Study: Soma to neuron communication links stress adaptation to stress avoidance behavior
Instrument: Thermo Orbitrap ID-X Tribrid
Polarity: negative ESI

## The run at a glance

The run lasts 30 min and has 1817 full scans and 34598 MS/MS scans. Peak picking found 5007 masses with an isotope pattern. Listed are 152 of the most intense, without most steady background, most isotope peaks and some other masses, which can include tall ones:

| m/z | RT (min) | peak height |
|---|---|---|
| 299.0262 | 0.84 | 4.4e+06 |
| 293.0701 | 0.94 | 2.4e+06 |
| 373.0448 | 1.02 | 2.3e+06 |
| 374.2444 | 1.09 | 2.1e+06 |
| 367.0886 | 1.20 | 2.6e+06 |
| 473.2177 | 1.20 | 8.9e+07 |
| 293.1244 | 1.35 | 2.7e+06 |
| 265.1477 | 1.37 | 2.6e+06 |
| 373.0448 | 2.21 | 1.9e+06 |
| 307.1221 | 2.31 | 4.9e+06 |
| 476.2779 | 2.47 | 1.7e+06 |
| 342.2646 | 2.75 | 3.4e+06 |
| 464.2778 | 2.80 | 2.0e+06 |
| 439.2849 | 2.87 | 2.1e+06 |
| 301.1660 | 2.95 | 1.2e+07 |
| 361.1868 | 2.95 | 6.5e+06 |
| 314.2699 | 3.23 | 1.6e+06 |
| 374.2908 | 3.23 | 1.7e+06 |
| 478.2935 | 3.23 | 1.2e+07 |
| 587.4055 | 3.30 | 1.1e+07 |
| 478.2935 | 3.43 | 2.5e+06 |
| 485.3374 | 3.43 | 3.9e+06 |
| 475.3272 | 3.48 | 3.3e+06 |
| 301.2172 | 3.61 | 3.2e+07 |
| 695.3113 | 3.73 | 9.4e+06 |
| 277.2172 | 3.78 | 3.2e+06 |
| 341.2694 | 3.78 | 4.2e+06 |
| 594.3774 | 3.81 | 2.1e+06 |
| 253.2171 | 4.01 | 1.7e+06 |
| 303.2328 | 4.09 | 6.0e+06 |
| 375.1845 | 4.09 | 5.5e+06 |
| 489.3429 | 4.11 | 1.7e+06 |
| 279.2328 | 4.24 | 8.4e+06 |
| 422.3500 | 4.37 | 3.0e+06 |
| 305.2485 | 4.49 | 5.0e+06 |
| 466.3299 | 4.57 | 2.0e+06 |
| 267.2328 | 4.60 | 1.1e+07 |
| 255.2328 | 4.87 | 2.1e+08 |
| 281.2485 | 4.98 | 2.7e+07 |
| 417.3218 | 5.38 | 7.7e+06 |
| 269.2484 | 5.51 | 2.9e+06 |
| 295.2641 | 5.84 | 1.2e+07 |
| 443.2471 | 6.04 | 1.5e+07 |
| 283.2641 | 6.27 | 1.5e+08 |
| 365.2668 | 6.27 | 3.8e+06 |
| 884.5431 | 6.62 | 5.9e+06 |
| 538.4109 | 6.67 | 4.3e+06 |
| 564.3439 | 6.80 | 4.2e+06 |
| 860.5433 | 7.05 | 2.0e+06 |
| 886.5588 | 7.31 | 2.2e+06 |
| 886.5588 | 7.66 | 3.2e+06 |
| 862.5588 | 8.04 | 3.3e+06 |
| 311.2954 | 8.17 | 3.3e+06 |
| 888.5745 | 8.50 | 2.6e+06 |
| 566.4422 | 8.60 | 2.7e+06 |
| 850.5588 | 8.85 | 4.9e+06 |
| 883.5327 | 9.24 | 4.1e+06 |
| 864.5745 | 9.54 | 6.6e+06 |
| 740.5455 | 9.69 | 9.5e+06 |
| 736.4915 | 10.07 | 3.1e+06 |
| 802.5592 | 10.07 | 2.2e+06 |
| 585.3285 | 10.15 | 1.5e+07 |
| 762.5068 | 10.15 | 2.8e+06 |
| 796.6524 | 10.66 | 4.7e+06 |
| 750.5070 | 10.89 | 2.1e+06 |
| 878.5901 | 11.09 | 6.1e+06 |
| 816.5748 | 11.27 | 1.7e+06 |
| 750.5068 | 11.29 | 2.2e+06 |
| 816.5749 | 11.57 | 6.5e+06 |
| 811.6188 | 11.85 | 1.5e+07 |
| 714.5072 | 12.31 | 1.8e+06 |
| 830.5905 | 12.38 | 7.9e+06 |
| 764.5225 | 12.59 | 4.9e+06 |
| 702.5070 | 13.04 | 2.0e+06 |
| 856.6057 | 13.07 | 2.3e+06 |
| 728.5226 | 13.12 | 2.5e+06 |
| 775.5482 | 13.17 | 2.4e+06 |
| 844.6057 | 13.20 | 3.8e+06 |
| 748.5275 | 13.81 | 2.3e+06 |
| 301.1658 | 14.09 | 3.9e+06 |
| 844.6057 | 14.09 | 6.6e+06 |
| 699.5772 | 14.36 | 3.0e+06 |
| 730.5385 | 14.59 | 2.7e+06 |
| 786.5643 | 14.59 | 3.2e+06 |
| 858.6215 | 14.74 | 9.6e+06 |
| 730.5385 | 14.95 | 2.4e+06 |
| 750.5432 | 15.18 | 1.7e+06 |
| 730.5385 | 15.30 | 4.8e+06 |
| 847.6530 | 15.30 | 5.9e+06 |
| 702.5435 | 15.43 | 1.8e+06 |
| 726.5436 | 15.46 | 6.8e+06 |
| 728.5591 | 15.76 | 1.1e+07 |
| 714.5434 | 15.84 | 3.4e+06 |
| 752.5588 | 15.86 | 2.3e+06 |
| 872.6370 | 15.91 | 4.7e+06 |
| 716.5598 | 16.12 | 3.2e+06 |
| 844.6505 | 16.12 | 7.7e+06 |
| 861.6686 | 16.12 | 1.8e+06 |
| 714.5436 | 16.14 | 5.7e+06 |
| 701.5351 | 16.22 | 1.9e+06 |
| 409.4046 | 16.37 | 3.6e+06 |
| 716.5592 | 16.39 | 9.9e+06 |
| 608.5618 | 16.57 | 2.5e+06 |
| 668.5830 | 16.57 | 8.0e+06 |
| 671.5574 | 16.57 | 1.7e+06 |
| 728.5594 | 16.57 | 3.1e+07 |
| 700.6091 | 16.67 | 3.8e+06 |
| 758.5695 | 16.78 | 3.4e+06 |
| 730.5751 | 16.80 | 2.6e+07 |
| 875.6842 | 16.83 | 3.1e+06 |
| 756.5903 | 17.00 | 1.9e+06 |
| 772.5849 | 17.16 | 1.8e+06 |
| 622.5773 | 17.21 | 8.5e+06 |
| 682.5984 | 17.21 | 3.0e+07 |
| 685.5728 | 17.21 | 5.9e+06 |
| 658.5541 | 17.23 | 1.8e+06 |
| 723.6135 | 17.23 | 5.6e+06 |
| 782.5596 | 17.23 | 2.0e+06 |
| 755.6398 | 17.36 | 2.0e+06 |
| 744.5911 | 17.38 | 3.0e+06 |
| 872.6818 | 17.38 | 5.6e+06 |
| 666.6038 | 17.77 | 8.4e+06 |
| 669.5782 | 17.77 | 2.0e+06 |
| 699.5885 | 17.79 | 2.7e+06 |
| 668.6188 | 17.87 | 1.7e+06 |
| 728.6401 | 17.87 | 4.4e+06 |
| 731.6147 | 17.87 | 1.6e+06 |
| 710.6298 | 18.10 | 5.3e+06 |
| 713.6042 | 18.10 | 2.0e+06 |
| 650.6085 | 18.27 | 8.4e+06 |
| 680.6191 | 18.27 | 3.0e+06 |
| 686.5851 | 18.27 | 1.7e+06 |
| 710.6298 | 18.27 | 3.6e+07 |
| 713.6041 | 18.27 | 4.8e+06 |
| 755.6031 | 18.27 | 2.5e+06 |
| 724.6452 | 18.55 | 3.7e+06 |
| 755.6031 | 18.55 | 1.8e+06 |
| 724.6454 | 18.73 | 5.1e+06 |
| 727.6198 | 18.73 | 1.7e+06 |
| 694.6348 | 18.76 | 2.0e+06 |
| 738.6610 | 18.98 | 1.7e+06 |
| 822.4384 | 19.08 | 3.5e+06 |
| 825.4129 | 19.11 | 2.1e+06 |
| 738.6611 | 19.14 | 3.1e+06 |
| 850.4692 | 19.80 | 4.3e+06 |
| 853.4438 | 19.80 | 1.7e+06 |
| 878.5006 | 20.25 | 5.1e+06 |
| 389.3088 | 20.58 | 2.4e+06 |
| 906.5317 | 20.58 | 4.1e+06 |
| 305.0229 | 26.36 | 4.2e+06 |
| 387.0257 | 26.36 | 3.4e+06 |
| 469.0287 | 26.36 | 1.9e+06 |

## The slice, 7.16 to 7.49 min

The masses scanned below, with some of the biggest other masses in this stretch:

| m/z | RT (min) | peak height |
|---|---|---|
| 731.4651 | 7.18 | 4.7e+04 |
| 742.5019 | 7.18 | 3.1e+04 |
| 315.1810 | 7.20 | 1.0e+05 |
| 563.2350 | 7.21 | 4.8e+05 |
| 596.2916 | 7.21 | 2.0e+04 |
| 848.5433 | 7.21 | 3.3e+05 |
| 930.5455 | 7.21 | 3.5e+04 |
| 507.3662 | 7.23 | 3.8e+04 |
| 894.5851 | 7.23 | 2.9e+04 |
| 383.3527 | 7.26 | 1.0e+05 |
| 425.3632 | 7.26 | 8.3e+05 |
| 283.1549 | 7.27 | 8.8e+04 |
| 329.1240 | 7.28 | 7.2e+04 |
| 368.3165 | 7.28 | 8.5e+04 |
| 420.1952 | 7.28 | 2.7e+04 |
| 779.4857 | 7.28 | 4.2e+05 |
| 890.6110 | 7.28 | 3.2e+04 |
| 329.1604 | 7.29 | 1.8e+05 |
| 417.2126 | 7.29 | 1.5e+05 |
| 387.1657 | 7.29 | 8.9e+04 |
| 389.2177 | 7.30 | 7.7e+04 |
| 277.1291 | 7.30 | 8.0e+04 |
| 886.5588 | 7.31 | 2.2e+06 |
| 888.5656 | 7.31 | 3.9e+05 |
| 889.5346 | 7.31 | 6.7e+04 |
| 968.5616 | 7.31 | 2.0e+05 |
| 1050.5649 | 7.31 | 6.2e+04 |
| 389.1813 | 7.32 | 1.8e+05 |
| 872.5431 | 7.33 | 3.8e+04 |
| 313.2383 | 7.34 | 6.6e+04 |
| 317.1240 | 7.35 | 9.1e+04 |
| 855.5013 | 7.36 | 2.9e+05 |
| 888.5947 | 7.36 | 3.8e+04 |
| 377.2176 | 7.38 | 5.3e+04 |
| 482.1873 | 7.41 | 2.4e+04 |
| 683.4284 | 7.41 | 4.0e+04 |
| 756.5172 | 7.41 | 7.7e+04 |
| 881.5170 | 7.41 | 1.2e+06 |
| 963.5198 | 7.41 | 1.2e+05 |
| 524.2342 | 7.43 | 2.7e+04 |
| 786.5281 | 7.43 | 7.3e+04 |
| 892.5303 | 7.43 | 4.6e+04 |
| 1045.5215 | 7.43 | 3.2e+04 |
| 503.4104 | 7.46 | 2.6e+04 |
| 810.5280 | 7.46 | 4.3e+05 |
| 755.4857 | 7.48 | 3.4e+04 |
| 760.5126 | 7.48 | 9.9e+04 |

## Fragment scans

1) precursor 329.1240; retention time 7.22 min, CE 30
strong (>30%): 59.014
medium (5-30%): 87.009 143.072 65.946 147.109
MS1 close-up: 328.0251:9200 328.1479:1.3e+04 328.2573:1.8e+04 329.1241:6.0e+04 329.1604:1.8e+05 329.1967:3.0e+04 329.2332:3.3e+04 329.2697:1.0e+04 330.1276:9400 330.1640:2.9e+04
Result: Composition C15H21O8-; not identified further. Estimated probability 0.90.
Annotated peaks:
  143.072 C7H11O3-
  87.009 C3H3O3-
  59.014 C2H3O2-

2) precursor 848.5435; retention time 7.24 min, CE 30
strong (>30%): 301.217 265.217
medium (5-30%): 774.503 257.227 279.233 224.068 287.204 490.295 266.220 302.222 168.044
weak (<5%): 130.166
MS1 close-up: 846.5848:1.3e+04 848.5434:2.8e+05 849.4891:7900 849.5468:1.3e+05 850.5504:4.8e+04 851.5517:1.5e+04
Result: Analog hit: PC 38:7 | [M+CH3COO]- | delta -14.0157 | -CH2. Ion C47H79NO10P-, neutral C45H76NO8P. Reads as one CH2 fewer (demethylated form or lower homolog). The formula is firmer than the structure.
Annotated peaks:
  490.295 C24H45NO7P-
  301.217 C20H29O2-
  279.233 C18H31O2-
  265.217 C17H29O2-
  257.227 C19H29-
  224.068 C7H15NO5P-
  168.044 C4H11NO4P-

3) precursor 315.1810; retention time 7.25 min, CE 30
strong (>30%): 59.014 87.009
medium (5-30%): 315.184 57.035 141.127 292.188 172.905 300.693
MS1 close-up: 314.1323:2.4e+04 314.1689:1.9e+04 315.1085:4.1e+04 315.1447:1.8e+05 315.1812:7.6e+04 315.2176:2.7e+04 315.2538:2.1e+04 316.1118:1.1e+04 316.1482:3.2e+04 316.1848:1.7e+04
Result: Composition C16H27O6-; not identified further. Estimated probability 0.99.
Annotated peaks:
  315.184 C16H27O6- (precursor)
  87.009 C3H3O3-
  59.014 C2H3O2-
  57.035 C3H5O-

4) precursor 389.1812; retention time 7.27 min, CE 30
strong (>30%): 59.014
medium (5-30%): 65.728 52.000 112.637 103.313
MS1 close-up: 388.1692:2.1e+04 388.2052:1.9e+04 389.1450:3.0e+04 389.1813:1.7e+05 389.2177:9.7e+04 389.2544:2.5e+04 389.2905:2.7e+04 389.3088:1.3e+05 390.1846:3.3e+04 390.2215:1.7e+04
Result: Composition C18H29O9-; not identified further. This scan alone may not settle the call. Estimated probability 0.96. The spectrum may be mixed.
Annotated peaks:
  59.014 C2H3O2-

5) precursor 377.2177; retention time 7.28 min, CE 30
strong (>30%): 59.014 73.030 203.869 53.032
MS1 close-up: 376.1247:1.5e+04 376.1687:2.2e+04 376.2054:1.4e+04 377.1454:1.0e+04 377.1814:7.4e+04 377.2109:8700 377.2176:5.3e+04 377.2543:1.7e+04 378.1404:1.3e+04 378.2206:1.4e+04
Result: Composition C18H33O8-; not identified further. Estimated probability 0.90.
Annotated peaks:
  73.030 C3H5O2-
  59.014 C2H3O2-

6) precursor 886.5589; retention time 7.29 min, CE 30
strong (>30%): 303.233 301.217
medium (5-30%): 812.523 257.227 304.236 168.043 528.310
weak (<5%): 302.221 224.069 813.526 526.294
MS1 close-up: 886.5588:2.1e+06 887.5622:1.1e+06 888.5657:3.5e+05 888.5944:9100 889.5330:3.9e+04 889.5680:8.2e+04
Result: Level 3: PC 20:4_20:5 | C48H78NO8P | [M+CH3COO]-.
Annotated peaks:
  812.523 C47H75NO8P- (C3H6O2 lost)
  528.310 C27H47NO7P-
  303.233 C20H31O2-
  301.217 C20H29O2-
  257.227 C19H29-
  224.069 C7H15NO5P-
  168.043 C4H11NO4P-

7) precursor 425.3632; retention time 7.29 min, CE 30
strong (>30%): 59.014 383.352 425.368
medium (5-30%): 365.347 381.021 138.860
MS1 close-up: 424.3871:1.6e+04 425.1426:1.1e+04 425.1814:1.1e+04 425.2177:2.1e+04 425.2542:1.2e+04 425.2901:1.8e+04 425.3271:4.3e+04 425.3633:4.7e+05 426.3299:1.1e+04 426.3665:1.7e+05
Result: C26H49O4-; most likely C26H50O4 as [M-H]-. No structure assigned. Estimated probability 1.00.
Annotated peaks:
  425.368 C26H49O4- (precursor)
  383.352 C24H47O3- (C2H2O lost)
  59.014 C2H3O2-
Structure candidates for C26H50O4 [M-H]-, most likely first:
  9-acetyloxytetracosanoic acid, CCCCCCCCCCCCCCCC(CCCCCCCC(=O)O)OC(C)=O: 0.23
  2-(acetyloxy)tetracosanoic acid, CCCCCCCCCCCCCCCCCCCCCCC(OC(C)=O)C(=O)O: 0.05
  3-acetyloxy-2-undecyltridecanoic acid, CCCCCCCCCCCC(C(=O)O)C(CCCCCCCCCC)OC(C)=O: 0.03
  not listed: 0.69

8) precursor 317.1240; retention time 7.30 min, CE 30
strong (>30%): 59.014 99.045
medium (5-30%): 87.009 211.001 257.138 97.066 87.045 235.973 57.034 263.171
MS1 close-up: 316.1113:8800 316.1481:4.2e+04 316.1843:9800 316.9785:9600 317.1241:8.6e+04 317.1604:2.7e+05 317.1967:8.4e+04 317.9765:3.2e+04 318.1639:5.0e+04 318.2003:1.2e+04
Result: Composition C14H21O8-; not identified further. Estimated probability 0.99.
Annotated peaks:
  99.045 C5H7O2-
  97.066 C6H9O-
  87.045 C4H7O2-
  87.009 C3H3O3-
  59.014 C2H3O2-
  57.034 C3H5O-

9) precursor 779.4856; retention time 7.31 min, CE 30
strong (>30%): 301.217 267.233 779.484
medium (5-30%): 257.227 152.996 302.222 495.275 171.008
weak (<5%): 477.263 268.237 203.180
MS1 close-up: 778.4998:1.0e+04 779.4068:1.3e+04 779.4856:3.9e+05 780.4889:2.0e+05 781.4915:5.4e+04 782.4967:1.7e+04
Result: Fragments are those of a phosphatidylglycerol (or its isomer BMP). Mass fits PG 17:1_20:5, C43H73O10P, as [M-H]-. Double-bond positions are not determined.
Annotated peaks:
  779.484 C43H72O10P- (precursor)
  301.217 C20H29O2-
  267.233 C17H31O2-
  257.227 C19H29-
  152.996 C3H6O5P-

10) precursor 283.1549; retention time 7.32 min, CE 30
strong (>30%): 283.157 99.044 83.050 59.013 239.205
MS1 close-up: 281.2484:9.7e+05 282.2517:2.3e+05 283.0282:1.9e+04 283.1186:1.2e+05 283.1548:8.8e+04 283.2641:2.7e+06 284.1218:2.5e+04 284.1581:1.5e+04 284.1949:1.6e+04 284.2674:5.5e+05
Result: Composition C15H23O5-; not identified further. Estimated probability 0.96.
Annotated peaks:
  283.157 C15H23O5- (precursor)
  99.044 C5H7O2-
  83.050 C5H7O-
  59.013 C2H3O2-

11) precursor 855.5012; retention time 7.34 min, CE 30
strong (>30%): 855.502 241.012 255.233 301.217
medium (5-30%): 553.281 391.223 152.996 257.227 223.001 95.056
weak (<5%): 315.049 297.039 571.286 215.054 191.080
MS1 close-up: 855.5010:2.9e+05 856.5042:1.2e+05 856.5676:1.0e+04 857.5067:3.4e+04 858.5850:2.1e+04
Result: phosphatidylinositol; PI 16:0_20:5; C45H77O13P; [M-H]-.
Annotated peaks:
  855.502 C45H76O13P- (precursor)
  315.049 C9H16O10P-
  301.217 C20H29O2-
  297.039 C9H14O9P-
  257.227 C19H29-
  255.233 C16H31O2-
  241.012 C6H10O8P-
  223.001 C6H8O7P-
  152.996 C3H6O5P-

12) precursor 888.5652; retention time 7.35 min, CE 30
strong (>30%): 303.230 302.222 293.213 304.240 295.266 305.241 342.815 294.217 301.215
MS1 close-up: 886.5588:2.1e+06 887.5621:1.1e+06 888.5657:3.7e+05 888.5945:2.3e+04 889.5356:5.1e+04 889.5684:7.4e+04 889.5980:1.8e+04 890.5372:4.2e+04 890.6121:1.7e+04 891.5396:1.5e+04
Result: Tentative composition C50H81NO10P-. The selected precursor is its M+2 isotope peak.

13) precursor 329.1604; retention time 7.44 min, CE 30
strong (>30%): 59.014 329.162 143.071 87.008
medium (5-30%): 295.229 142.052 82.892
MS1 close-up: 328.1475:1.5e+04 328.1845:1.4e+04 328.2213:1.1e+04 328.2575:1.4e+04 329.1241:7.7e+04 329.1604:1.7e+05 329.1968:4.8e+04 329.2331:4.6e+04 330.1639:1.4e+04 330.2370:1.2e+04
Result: Tentative composition C16H25O7-. This scan alone may not settle the call. Estimated probability 0.71.
Annotated peaks:
  329.162 C16H25O7- (precursor)
  143.071 C7H11O3-
  87.008 C3H3O3-
  59.014 C2H3O2-

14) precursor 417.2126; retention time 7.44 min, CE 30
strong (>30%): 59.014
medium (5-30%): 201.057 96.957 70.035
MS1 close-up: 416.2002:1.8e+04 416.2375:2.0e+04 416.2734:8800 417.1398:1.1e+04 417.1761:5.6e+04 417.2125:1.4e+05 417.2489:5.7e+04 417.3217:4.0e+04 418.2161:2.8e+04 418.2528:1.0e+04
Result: Composition C20H33O9-; not identified further. This scan alone may not settle the call. Estimated probability 0.95. The spectrum may be mixed.
Annotated peaks:
  59.014 C2H3O2-

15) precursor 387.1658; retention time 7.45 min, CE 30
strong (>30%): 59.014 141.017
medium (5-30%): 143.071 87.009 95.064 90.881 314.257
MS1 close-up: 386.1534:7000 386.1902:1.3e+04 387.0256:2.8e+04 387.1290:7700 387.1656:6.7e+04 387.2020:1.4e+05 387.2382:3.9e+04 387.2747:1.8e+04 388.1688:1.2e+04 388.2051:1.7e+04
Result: Tentative composition C18H27O9-. This scan alone may not settle the call. Estimated probability 0.89. The spectrum may be mixed.
Annotated peaks:
  143.071 C7H11O3-
  87.009 C3H3O3-
  59.014 C2H3O2-

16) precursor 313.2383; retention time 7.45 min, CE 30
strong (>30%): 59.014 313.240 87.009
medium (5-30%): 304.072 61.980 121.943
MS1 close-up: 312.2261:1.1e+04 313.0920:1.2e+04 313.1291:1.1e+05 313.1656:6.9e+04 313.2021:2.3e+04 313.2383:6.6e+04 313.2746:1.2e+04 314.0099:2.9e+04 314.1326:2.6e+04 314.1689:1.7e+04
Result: Tentative composition C18H33O4-. Estimated probability 0.89. The spectrum may be mixed.
Annotated peaks:
  313.240 C18H33O4- (precursor)
  87.009 C3H3O3-
  59.014 C2H3O2-

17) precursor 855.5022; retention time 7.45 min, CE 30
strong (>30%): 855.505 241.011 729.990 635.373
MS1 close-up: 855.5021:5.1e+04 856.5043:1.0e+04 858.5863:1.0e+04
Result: Tentative composition C45H76O13P-. Estimated probability 0.62.
Annotated peaks:
  855.505 C45H76O13P- (precursor)
  635.373 C35H56O8P-
  241.011 C6H10O8P-

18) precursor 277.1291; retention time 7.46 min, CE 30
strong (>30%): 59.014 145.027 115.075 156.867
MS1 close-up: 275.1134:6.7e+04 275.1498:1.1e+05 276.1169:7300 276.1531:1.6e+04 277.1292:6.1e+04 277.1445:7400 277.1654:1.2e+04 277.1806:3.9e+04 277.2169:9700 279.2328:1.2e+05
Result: Tentative composition C12H21O7-. The spectrum may be mixed.

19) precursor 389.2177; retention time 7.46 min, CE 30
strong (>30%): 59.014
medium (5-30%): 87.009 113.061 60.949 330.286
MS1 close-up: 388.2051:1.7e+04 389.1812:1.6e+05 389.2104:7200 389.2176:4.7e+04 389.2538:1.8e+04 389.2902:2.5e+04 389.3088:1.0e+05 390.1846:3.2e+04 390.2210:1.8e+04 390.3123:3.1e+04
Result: Composition C19H33O8-; not identified further. Estimated probability 0.95.
Annotated peaks:
  113.061 C6H9O2-
  87.009 C3H3O3-
  59.014 C2H3O2-

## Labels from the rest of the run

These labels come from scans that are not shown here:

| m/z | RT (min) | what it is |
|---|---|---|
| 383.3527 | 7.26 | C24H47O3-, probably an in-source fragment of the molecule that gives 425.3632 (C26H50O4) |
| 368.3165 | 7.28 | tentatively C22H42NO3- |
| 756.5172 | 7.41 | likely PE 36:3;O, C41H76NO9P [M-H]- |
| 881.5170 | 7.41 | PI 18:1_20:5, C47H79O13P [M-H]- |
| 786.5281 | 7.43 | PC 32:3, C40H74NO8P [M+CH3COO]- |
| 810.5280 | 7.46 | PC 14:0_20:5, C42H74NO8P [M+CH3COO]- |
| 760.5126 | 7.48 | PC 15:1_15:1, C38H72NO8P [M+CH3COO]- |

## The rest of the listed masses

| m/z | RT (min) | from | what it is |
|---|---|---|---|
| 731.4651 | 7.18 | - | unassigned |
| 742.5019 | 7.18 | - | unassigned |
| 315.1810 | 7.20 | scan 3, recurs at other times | C16H27O6- (perhaps background, or a peak's tail) |
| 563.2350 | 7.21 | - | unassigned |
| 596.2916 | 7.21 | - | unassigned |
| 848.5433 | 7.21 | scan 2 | probably C45H76NO8P [M+CH3COO]- |
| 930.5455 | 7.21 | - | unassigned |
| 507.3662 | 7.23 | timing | probably [M-H+CH3COONa]- of the molecule that gives 425.3632 (C26H50O4) |
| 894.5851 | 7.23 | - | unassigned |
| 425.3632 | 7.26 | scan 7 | probably C26H50O4 [M-H]- |
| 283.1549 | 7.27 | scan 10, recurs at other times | C15H23O5- (perhaps background, or a peak's tail) |
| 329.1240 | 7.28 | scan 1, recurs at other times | C15H21O8- (perhaps background, or a peak's tail) |
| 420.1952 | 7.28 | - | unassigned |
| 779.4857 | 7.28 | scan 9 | PG 17:1_20:5 or its isomer BMP, C43H73O10P [M-H]- |
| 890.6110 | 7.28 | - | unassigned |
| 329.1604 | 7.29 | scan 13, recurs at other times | tentatively C16H25O7- (perhaps background, or a peak's tail) |
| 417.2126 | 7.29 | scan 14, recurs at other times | probably C20H33O9- (the spectrum may be mixed) (perhaps background, or a peak's tail) |
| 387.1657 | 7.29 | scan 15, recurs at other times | tentatively C18H27O9- (the spectrum may be mixed) (perhaps background, or a peak's tail) |
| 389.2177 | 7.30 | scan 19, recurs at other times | C19H33O8- (perhaps background, or a peak's tail) |
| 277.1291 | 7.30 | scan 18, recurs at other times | tentatively C12H21O7- (the spectrum may be mixed) (perhaps background, or a peak's tail) |
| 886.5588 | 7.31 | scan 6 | PC 20:4_20:5, C48H78NO8P [M+CH3COO]- |
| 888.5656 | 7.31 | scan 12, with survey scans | probably an isotope peak of 886.5588 |
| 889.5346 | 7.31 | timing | probably [M+NO3]- of the molecule that gives 886.5588 (PC 20:4_20:5) |
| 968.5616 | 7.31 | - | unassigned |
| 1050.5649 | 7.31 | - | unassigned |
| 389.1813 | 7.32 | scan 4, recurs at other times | probably C18H29O9- (the spectrum may be mixed) (perhaps background, or a peak's tail) |
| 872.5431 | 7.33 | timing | probably [M+HCOO]- of the molecule that gives 886.5588 (PC 20:4_20:5) |
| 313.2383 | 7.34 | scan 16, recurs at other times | tentatively C18H33O4- (the spectrum may be mixed) (perhaps background, or a peak's tail) |
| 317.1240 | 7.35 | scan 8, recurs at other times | C14H21O8- (perhaps background, or a peak's tail) |
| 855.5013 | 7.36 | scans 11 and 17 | PI 16:0_20:5, C45H77O13P [M-H]- |
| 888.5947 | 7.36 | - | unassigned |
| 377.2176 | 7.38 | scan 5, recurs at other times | C18H33O8- (perhaps background, or a peak's tail) |
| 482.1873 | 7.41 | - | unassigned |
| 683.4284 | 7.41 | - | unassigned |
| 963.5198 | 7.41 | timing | probably [M-H+CH3COONa]- of the molecule that gives 881.5170 (PI 18:1_20:5) |
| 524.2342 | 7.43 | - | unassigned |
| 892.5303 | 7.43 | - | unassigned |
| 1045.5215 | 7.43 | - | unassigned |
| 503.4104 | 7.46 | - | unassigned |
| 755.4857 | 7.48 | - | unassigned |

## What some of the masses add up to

- At 7.26 min, 3 masses probably come from one molecule, C26H50O4: 425.3632 [M-H]-, 507.3662 [M-H+CH3COONa]- and 383.3527 fragment.
- At 7.31 min, 3 masses probably come from one molecule, PC 20:4_20:5 (C48H78NO8P): 886.5588 [M+CH3COO]-, 872.5431 [M+HCOO]- and 889.5346 [M+NO3]-.
- At 7.41 min, 2 masses probably come from one molecule, PI 18:1_20:5 (C47H79O13P): 881.5170 [M-H]- and 963.5198 [M-H+CH3COONa]-.